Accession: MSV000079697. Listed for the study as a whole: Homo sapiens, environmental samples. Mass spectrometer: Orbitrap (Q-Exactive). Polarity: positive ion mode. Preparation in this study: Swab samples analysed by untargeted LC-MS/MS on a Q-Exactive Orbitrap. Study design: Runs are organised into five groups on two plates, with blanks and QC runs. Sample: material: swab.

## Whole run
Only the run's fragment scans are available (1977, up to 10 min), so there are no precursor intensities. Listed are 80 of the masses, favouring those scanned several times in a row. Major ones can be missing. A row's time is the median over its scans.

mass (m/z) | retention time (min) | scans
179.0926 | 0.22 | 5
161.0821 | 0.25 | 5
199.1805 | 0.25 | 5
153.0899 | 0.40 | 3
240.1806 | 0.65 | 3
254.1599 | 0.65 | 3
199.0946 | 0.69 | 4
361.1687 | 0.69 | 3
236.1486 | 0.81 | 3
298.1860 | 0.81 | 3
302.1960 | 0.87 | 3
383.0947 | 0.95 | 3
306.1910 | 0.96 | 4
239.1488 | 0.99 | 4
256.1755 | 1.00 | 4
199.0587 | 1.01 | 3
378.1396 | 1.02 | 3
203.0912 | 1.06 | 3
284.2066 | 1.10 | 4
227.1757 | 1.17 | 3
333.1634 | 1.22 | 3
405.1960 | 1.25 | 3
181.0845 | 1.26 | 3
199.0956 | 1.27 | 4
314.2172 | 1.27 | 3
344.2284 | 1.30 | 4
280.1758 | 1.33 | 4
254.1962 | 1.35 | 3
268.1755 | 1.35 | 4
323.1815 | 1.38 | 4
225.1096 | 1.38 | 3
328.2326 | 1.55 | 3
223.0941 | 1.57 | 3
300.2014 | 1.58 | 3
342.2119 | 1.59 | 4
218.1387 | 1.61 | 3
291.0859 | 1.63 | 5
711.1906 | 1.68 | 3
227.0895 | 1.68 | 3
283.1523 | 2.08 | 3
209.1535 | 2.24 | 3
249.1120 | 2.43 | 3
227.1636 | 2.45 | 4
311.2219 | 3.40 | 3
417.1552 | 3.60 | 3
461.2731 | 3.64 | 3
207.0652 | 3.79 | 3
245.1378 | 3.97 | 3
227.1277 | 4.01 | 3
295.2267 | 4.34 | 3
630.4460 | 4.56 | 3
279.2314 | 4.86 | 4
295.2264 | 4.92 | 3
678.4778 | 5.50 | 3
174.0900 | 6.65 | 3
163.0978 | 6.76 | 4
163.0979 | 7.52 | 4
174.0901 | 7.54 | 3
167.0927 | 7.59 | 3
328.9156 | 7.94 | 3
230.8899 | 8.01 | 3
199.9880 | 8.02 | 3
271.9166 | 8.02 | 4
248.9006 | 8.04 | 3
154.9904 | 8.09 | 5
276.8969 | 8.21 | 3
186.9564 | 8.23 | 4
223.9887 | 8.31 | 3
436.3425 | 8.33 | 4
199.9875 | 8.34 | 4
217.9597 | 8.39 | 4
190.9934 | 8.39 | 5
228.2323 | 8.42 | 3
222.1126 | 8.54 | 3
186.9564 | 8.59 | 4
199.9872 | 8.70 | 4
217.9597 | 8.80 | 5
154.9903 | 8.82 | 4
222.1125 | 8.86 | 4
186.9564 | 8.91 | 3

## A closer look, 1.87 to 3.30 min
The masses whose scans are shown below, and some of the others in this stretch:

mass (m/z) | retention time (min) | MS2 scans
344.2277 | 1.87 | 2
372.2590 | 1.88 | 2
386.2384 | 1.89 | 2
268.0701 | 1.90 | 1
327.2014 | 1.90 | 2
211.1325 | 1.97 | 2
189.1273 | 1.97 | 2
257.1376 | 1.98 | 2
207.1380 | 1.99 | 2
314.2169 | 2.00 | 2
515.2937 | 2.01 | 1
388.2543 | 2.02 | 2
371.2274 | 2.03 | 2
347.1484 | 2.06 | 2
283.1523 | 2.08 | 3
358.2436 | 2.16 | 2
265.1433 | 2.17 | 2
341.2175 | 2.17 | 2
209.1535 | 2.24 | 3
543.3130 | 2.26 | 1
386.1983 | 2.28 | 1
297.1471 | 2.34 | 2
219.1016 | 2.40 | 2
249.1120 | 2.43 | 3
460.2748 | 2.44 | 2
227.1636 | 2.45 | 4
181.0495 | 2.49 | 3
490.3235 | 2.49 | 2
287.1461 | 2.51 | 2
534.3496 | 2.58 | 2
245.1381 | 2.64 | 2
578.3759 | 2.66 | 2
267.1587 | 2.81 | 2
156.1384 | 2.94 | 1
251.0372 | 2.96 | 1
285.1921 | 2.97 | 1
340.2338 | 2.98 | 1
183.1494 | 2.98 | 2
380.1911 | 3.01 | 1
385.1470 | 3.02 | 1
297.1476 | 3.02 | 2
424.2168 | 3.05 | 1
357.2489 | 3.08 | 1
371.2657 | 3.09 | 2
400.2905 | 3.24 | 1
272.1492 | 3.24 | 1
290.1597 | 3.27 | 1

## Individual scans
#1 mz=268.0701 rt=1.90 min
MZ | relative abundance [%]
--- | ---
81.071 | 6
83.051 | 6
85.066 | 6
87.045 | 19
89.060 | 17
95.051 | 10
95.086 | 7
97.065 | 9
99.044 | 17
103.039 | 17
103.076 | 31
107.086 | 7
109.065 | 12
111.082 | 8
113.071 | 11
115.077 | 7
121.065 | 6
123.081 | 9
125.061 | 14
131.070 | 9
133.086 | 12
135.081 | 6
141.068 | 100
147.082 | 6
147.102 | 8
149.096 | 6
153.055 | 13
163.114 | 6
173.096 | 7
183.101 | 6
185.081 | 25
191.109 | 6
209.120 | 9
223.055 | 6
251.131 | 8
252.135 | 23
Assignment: Small ions: 131.070 C6H11O3+, 121.065 C8H9O+, 113.071 C5H9N2O+, 109.065 C7H9O+, 103.076 C5H11O2+, 103.039 C4H7O3+, 99.044 C5H7O2+, 97.065 C6H9O+, 89.060 C4H9O2+, 87.045 C4H7O2+, 81.071 C6H9+.

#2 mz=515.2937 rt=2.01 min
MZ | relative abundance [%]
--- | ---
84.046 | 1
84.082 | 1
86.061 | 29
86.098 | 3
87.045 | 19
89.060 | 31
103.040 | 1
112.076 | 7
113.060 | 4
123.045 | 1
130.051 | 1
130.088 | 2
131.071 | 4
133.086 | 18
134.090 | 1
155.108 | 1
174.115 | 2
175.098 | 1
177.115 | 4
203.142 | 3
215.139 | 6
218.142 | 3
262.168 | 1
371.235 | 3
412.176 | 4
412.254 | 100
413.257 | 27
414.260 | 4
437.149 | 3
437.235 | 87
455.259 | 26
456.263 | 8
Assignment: Small ions: 112.076 C6H10NO+, 89.060 C4H9O2+, 87.045 C4H7O2+, 86.061 C4H8NO+.

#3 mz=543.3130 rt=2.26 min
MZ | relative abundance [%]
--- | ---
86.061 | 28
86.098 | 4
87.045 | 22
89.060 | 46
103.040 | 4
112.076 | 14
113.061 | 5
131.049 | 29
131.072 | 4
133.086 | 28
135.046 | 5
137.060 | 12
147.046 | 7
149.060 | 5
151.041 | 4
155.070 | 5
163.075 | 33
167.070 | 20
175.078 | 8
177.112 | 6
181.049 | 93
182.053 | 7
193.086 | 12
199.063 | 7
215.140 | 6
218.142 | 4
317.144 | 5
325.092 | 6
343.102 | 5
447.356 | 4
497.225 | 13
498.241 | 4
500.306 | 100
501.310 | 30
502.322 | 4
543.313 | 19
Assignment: Small ions: 112.076 C6H10NO+, 89.060 C4H9O2+, 87.045 C4H7O2+, 86.061 C4H8NO+.

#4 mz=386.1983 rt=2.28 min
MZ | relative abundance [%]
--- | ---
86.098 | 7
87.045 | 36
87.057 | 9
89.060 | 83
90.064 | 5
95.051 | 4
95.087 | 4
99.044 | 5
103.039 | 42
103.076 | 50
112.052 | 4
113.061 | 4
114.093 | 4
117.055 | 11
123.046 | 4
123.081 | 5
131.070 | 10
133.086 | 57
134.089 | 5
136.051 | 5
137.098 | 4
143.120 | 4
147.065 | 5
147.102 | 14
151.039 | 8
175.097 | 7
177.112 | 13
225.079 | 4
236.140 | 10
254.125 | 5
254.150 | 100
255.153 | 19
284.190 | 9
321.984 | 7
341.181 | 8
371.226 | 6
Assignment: Small ions: 131.070 C6H11O3+, 117.055 C5H9O3+, 103.076 C5H11O2+, 103.039 C4H7O3+, 89.060 C4H9O2+, 87.045 C4H7O2+.

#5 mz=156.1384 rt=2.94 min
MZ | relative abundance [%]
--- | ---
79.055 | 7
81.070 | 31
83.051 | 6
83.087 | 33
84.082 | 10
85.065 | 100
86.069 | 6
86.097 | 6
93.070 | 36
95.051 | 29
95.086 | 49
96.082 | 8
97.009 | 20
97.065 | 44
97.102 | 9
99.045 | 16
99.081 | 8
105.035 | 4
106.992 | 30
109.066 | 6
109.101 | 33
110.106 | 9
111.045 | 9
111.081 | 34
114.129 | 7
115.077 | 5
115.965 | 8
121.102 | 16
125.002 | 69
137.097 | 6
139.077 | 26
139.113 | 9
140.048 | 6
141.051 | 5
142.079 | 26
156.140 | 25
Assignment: The ion is C9H18NO+. Estimated probability 1.00.
Annotated peaks:
m/z 156.140 C9H18NO+ precursor
m/z 139.113 C9H15O+ (loss of NH3)
m/z 121.102 C9H13+ (loss of H2O + NH3)
m/z 111.081 C7H11O+ (loss of C2H7N)
m/z 109.101 C8H13+ (loss of CH5NO)
m/z 99.081 C6H11O+ (loss of C3H7N)
m/z 97.102 C7H13+ (loss of C2H5NO)
m/z 97.065 C6H9O+ (loss of C3H9N)
m/z 95.086 C7H11+ (loss of C2H7NO)
m/z 93.070 C7H9+
m/z 85.065 C5H9O+ (loss of C4H9N)
m/z 81.070 C6H9+ (loss of C3H9NO)
m/z 79.055 C6H7+

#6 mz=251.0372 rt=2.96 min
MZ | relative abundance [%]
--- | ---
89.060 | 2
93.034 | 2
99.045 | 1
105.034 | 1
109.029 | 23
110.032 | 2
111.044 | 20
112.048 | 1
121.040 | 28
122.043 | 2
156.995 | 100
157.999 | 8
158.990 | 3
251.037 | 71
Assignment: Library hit: Bisphenol S; C12H10O4S; [M+H]+; O=S(=O)(c1ccc(O)cc1)c1ccc(O)cc1.
Annotated peaks:
m/z 251.037 C12H11O4S+ precursor
m/z 156.995 C6H5O3S+ from *S(=O)(=O)c1ccc(O)cc1
m/z 111.044 C6H7O2+
m/z 109.029 C6H5O2+
m/z 93.034 C6H5O+ from *c1ccc(O)cc1

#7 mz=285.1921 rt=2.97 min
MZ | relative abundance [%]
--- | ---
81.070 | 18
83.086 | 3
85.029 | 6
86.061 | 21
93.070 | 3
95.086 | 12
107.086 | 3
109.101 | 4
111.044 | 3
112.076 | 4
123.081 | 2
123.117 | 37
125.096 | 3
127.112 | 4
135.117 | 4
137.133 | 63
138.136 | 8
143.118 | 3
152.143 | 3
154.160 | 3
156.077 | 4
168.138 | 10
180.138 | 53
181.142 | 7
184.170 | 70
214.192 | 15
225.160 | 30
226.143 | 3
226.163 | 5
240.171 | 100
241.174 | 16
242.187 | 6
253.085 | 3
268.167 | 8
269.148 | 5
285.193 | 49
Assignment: Best formula C13H24N4O3 as [M+H]+; not identified further.
Annotated peaks:
m/z 285.193 C13H25N4O3+ precursor
m/z 268.167 C13H22N3O3+ (loss of NH3)
m/z 242.187 C12H24N3O2+ (loss of HNCO)
m/z 240.171 C12H22N3O2+ (loss of CH3NO)
m/z 225.160 C12H21N2O2+ (loss of CH4N2O)
m/z 214.192 C11H24N3O+ (loss of C2HNO2)
m/z 184.170 C11H22NO+
m/z 180.138 C11H18NO+
m/z 168.138 C10H18NO+
m/z 137.133 C10H17+
m/z 127.112 C8H15O+
m/z 123.117 C9H15+
m/z 112.076 C6H10NO+
m/z 109.101 C8H13+
m/z 95.086 C7H11+
m/z 86.061 C4H8NO+
m/z 85.029 C4H5O2+
m/z 81.070 C6H9+

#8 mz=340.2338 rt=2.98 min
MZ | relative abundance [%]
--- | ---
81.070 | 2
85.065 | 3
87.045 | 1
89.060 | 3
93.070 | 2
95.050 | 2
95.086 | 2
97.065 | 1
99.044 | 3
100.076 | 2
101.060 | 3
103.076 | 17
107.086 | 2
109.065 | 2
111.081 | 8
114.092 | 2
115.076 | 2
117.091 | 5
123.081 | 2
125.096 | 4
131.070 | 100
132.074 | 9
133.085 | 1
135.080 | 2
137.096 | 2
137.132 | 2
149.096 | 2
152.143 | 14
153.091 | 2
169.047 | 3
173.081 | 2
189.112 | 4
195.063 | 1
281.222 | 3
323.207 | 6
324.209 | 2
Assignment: Small ions: 131.070 C6H11O3+, 111.081 C7H11O+, 103.076 C5H11O2+.

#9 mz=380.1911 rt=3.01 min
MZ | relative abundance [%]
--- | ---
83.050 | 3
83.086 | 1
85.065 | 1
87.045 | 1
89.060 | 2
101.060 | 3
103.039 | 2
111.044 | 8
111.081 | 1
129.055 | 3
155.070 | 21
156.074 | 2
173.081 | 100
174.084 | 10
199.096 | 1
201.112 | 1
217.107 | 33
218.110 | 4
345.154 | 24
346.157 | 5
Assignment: Likely O=C(O)CCCCC(=O)OCCOCCOC(=O)CCCCC(=O)O (C16H26O9, [M+NH4]+). Estimated probability 0.78. Class: Carboxylic acids and derivatives.
Possible structures for C16H26O9 [M+NH4]+ (probability):
O=C(O)CCCCC(=O)OCCOCCOC(=O)CCCCC(=O)O: 0.78
other: 0.22
Annotated peaks:
m/z 345.154 C16H25O8+ (loss of H2O + NH3)
m/z 217.107 C10H17O5+ from *CCOCCOC(=O)CCCCC(=O)O
m/z 173.081 C8H13O4+ from *CCOC(=O)CCCCC(=O)O
m/z 155.070 C8H11O3+
m/z 111.044 C6H7O2+

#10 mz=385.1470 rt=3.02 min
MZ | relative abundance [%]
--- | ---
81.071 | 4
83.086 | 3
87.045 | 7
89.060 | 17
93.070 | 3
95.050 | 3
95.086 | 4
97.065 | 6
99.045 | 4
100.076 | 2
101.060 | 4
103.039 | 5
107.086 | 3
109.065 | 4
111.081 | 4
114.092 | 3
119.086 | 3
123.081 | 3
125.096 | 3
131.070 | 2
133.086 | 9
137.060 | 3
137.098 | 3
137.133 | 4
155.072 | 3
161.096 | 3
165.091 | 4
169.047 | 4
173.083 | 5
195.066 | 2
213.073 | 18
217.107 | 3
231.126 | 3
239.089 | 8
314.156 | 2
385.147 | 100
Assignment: Elutes with scan 9, and together they fit one molecule, C16H26O9, as [M+NH4]+ there and [M+Na]+ here. So this ion is probably C16H26NaO9+.
Annotated peaks:
m/z 385.147 C16H26NaO9+ precursor
m/z 239.089 C10H16NaO5+
m/z 217.107 C10H17O5+
m/z 213.073 C8H14NaO5+
m/z 195.066 C10H11O4+
m/z 169.047 C6H10NaO4+
m/z 165.091 C10H13O2+
m/z 161.096 C11H13O+
m/z 137.133 C10H17+
m/z 137.060 C8H9O2+
m/z 131.070 C6H11O3+
m/z 125.096 C8H13O+
m/z 123.081 C8H11O+
m/z 119.086 C9H11+
m/z 111.081 C7H11O+
m/z 109.065 C7H9O+
m/z 107.086 C8H11+
m/z 103.039 C4H7O3+
m/z 101.060 C5H9O2+
m/z 99.045 C5H7O2+
m/z 97.065 C6H9O+
m/z 95.086 C7H11+
m/z 95.050 C6H7O+
m/z 93.070 C7H9+
m/z 89.060 C4H9O2+
m/z 87.045 C4H7O2+
m/z 83.086 C6H11+
m/z 81.071 C6H9+

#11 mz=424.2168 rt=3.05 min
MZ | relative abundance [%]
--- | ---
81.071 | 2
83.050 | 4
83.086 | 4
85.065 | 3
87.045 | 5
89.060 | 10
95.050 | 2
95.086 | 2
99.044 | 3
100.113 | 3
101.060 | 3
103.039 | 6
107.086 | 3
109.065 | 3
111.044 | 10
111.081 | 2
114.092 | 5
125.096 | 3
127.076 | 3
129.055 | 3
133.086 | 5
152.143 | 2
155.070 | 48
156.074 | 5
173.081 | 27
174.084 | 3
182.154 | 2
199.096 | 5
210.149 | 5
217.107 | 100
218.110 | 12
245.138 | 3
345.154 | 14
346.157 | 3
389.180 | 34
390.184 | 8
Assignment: Ion C18H34NO10+, likely [M+NH4]+ of C18H30O10; structure open. Estimated probability 0.94. Class: Carboxylic acids and derivatives.
Possible structures for C18H30O10 [M+NH4]+ (probability):
O=C(CCCCC(=O)OCCOC(=O)CCCCC(=O)OCCO)OCCO: 0.47
O=C(O)CCCCC(=O)OCCOCCOCCOC(=O)CCCCC(=O)O: 0.06
other: 0.47
Annotated peaks:
m/z 389.180 C18H29O9+ (loss of H2O + NH3)
m/z 345.154 C16H25O8+
m/z 217.107 C10H17O5+
m/z 210.149 C12H20NO2+
m/z 199.096 C10H15O4+
m/z 173.081 C8H13O4+
m/z 155.070 C8H11O3+
m/z 111.044 C6H7O2+
m/z 103.039 C4H7O3+
m/z 89.060 C4H9O2+
m/z 87.045 C4H7O2+
m/z 83.086 C6H11+

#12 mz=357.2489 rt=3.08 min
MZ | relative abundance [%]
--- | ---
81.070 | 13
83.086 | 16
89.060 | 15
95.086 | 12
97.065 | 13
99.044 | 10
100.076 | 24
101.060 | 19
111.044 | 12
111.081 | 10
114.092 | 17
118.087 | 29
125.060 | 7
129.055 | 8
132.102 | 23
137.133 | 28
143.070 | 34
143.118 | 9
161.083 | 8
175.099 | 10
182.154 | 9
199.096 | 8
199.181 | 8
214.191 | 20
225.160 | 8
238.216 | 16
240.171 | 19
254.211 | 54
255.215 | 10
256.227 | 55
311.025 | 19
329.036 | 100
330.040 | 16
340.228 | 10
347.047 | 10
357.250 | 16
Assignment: Small ions: 143.118 C7H15N2O+, 137.133 C10H17+, 132.102 C6H14NO2+, 125.060 C7H9O2+, 118.087 C5H12NO2+, 114.092 C6H12NO+, 111.081 C7H11O+, 111.044 C6H7O2+, 101.060 C5H9O2+, 100.076 C5H10NO+, 99.044 C5H7O2+, 97.065 C6H9O+, 95.086 C7H11+, 89.060 C4H9O2+, 83.086 C6H11+, 81.070 C6H9+.

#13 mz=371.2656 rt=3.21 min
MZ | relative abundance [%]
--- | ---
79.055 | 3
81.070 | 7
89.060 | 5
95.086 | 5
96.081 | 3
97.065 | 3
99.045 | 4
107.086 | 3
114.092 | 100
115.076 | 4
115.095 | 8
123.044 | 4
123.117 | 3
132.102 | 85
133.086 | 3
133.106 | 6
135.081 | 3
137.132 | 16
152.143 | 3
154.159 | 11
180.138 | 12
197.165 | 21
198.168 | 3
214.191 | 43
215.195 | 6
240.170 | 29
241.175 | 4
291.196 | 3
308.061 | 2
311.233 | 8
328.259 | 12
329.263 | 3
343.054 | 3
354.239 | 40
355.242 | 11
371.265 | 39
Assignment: Ion C18H35N4O4+, likely [M+H]+ of C18H34N4O4; structure open. Estimated probability 0.73.
Annotated peaks:
m/z 371.265 C18H35N4O4+ precursor
m/z 354.239 C18H32N3O4+ (loss of NH3)
m/z 328.259 C17H34N3O3+ (loss of HNCO)
m/z 311.233 C17H31N2O3+ (loss of CH4N2O)
m/z 240.170 C12H22N3O2+
m/z 214.191 C11H24N3O+
m/z 197.165 C11H21N2O+
m/z 180.138 C11H18NO+
m/z 154.159 C10H20N+
m/z 137.132 C10H17+
m/z 132.102 C6H14NO2+
m/z 115.076 C6H11O2+
m/z 114.092 C6H12NO+
m/z 99.045 C5H7O2+
m/z 95.086 C7H11+
m/z 81.070 C6H9+

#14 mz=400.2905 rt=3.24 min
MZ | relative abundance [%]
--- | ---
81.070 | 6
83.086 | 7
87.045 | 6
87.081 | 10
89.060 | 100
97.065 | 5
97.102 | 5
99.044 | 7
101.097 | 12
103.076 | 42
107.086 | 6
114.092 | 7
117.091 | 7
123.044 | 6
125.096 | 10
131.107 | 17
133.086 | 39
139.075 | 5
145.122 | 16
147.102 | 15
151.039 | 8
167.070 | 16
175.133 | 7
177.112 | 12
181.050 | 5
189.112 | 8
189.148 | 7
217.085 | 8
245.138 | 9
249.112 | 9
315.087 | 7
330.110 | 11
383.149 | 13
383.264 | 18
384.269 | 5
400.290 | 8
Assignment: Ion C18H42NO8+, likely [M+NH4]+ of C18H38O8; structure open. Estimated probability 0.93. Class: Organooxygen compounds.
Annotated peaks:
m/z 400.290 C18H42NO8+ precursor
m/z 383.264 C18H39O8+ (loss of NH3)
m/z 189.148 C10H21O3+
m/z 189.112 C9H17O4+
m/z 175.133 C9H19O3+
m/z 167.070 C9H11O3+
m/z 151.039 C8H7O3+
m/z 147.102 C7H15O3+
m/z 145.122 C8H17O2+
m/z 139.075 C8H11O2+
m/z 131.107 C7H15O2+
m/z 125.096 C8H13O+
m/z 123.044 C7H7O2+
m/z 117.091 C6H13O2+
m/z 107.086 C8H11+
m/z 103.076 C5H11O2+
m/z 101.097 C6H13O+
m/z 99.044 C5H7O2+
m/z 97.102 C7H13+
m/z 97.065 C6H9O+
m/z 89.060 C4H9O2+
m/z 87.081 C5H11O+
m/z 87.045 C4H7O2+
m/z 83.086 C6H11+
m/z 81.070 C6H9+

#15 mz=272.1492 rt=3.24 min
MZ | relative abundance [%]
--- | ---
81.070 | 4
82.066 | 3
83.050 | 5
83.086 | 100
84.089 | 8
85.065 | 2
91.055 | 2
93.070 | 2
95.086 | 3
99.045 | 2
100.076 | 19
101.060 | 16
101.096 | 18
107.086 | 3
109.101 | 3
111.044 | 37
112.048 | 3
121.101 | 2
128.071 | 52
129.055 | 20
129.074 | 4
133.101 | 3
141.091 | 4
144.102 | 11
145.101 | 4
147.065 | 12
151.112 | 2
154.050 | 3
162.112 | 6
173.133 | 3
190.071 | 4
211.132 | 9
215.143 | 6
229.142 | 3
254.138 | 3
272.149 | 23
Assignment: Best ion formula, uncertain: C13H22NO5+. Estimated probability 0.82.
Annotated peaks:
m/z 272.149 C13H22NO5+ precursor
m/z 211.132 C12H19O3+ (loss of CH3NO2)
m/z 162.112 C7H16NO3+
m/z 147.065 C6H11O4+
m/z 144.102 C7H14NO2+
m/z 129.055 C6H9O3+
m/z 128.071 C6H10NO2+
m/z 111.044 C6H7O2+
m/z 101.096 C6H13O+
m/z 101.060 C5H9O2+
m/z 100.076 C5H10NO+
m/z 83.086 C6H11+
m/z 83.050 C5H7O+

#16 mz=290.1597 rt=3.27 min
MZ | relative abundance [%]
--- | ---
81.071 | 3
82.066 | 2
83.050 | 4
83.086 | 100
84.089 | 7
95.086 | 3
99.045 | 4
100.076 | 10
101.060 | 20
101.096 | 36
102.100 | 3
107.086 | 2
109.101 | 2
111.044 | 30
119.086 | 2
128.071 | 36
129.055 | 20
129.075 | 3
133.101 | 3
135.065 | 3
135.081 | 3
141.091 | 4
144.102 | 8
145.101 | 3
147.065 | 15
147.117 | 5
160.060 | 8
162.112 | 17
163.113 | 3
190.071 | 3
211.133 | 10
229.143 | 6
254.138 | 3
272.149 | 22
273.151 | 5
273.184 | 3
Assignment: Ion C13H24NO6+, likely [M+H]+ of C13H23NO6; structure open. Estimated probability 0.89.
Annotated peaks:
m/z 272.149 C13H22NO5+ (loss of H2O)
m/z 229.143 C12H21O4+ (loss of CH3NO2)
m/z 211.133 C12H19O3+ (loss of CH5NO3)
m/z 162.112 C7H16NO3+
m/z 160.060 C6H10NO4+
m/z 147.117 C11H15+
m/z 147.065 C6H11O4+
m/z 144.102 C7H14NO2+
m/z 141.091 C8H13O2+
m/z 129.055 C6H9O3+
m/z 128.071 C6H10NO2+
m/z 111.044 C6H7O2+
m/z 101.096 C6H13O+
m/z 101.060 C5H9O2+
m/z 100.076 C5H10NO+
m/z 83.086 C6H11+
m/z 83.050 C5H7O+

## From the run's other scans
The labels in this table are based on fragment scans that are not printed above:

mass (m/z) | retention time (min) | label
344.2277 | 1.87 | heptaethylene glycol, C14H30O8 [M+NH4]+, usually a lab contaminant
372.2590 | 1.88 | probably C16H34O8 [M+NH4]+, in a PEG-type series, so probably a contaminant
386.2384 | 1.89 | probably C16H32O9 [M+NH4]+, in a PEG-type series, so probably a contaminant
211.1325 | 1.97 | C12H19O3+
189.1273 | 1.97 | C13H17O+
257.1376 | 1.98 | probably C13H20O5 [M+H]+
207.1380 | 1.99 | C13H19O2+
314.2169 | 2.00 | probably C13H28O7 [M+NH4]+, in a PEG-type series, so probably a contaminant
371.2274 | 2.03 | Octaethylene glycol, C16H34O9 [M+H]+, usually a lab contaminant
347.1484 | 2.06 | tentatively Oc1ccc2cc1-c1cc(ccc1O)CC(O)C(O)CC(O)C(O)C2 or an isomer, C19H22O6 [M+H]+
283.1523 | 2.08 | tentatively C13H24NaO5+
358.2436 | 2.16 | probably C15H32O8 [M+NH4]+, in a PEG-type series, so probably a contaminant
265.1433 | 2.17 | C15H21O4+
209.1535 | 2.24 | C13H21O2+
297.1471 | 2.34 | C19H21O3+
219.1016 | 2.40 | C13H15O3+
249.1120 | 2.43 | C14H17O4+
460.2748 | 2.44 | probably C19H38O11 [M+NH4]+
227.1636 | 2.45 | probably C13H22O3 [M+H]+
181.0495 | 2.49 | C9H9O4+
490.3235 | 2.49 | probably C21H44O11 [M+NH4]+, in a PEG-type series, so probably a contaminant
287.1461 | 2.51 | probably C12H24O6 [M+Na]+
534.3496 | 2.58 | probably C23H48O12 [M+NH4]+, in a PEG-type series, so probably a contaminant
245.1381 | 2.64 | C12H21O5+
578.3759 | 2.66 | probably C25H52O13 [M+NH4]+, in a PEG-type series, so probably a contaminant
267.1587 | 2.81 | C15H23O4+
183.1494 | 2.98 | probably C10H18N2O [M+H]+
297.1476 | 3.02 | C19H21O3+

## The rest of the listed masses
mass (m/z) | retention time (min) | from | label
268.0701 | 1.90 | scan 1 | no label
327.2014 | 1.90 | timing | probably [M+H]+ of the molecule that gives 344.2277 (heptaethylene glycol), usually a lab contaminant
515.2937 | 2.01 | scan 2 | no label
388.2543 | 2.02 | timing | probably [M+NH4]+ of the molecule that gives 371.2274 (Octaethylene glycol), usually a lab contaminant
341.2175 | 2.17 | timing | probably [M+H]+ of the molecule that gives 358.2436 (C15H32O8), in a PEG-type series, so probably a contaminant
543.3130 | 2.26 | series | probably a PEG-type polymer or detergent, one of a series 44.026 Da apart in neutral mass
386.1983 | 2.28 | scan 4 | no label
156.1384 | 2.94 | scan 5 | C9H18NO+
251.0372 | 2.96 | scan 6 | putatively Bisphenol S, C12H10O4S [M+H]+, usually a lab contaminant
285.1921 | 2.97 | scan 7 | probably C13H24N4O3 [M+H]+
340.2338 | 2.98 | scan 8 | no label
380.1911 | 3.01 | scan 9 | likely O=C(O)CCCCC(=O)OCCOCCOC(=O)CCCCC(=O)O, C16H26O9 [M+NH4]+, usually a lab contaminant
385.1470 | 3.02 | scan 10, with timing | probably [M+Na]+ of the molecule that gives 380.1911 (likely O=C(O)CCCCC(=O)OCCOCCOC(=O)CCCCC(=O)O), usually a lab contaminant
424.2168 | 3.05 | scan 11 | probably C18H30O10 [M+NH4]+
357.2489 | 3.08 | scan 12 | no label
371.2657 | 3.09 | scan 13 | probably C18H34N4O4 [M+H]+
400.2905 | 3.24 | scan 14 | probably C18H38O8 [M+NH4]+
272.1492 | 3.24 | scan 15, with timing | probably [M+H-H2O]+ of the molecule that gives 290.1597 (C13H23NO6)
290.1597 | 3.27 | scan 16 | probably C13H23NO6 [M+H]+

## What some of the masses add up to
- At 1.87 min, 2 masses probably come from one molecule, heptaethylene glycol (C14H30O8), usually a lab contaminant: 344.2277 [M+NH4]+ and 327.2014 [M+H]+.
- At 2.03 min, 2 masses probably come from one molecule, Octaethylene glycol (C16H34O9), usually a lab contaminant: 371.2274 [M+H]+ and 388.2543 [M+NH4]+.
- At 2.16 min, 2 masses probably come from one molecule, C15H32O8, in a PEG-type series, so probably a contaminant: 358.2436 [M+NH4]+ and 341.2175 [M+H]+.
- At 3.01 min, 2 masses probably come from one molecule, likely O=C(O)CCCCC(=O)OCCOCCOC(=O)CCCCC(=O)O (C16H26O9), usually a lab contaminant: 380.1911 [M+NH4]+ and 385.1470 [M+Na]+.
- At 3.27 min, 2 masses probably come from one molecule, C13H23NO6: 290.1597 [M+H]+ and 272.1492 [M+H-H2O]+.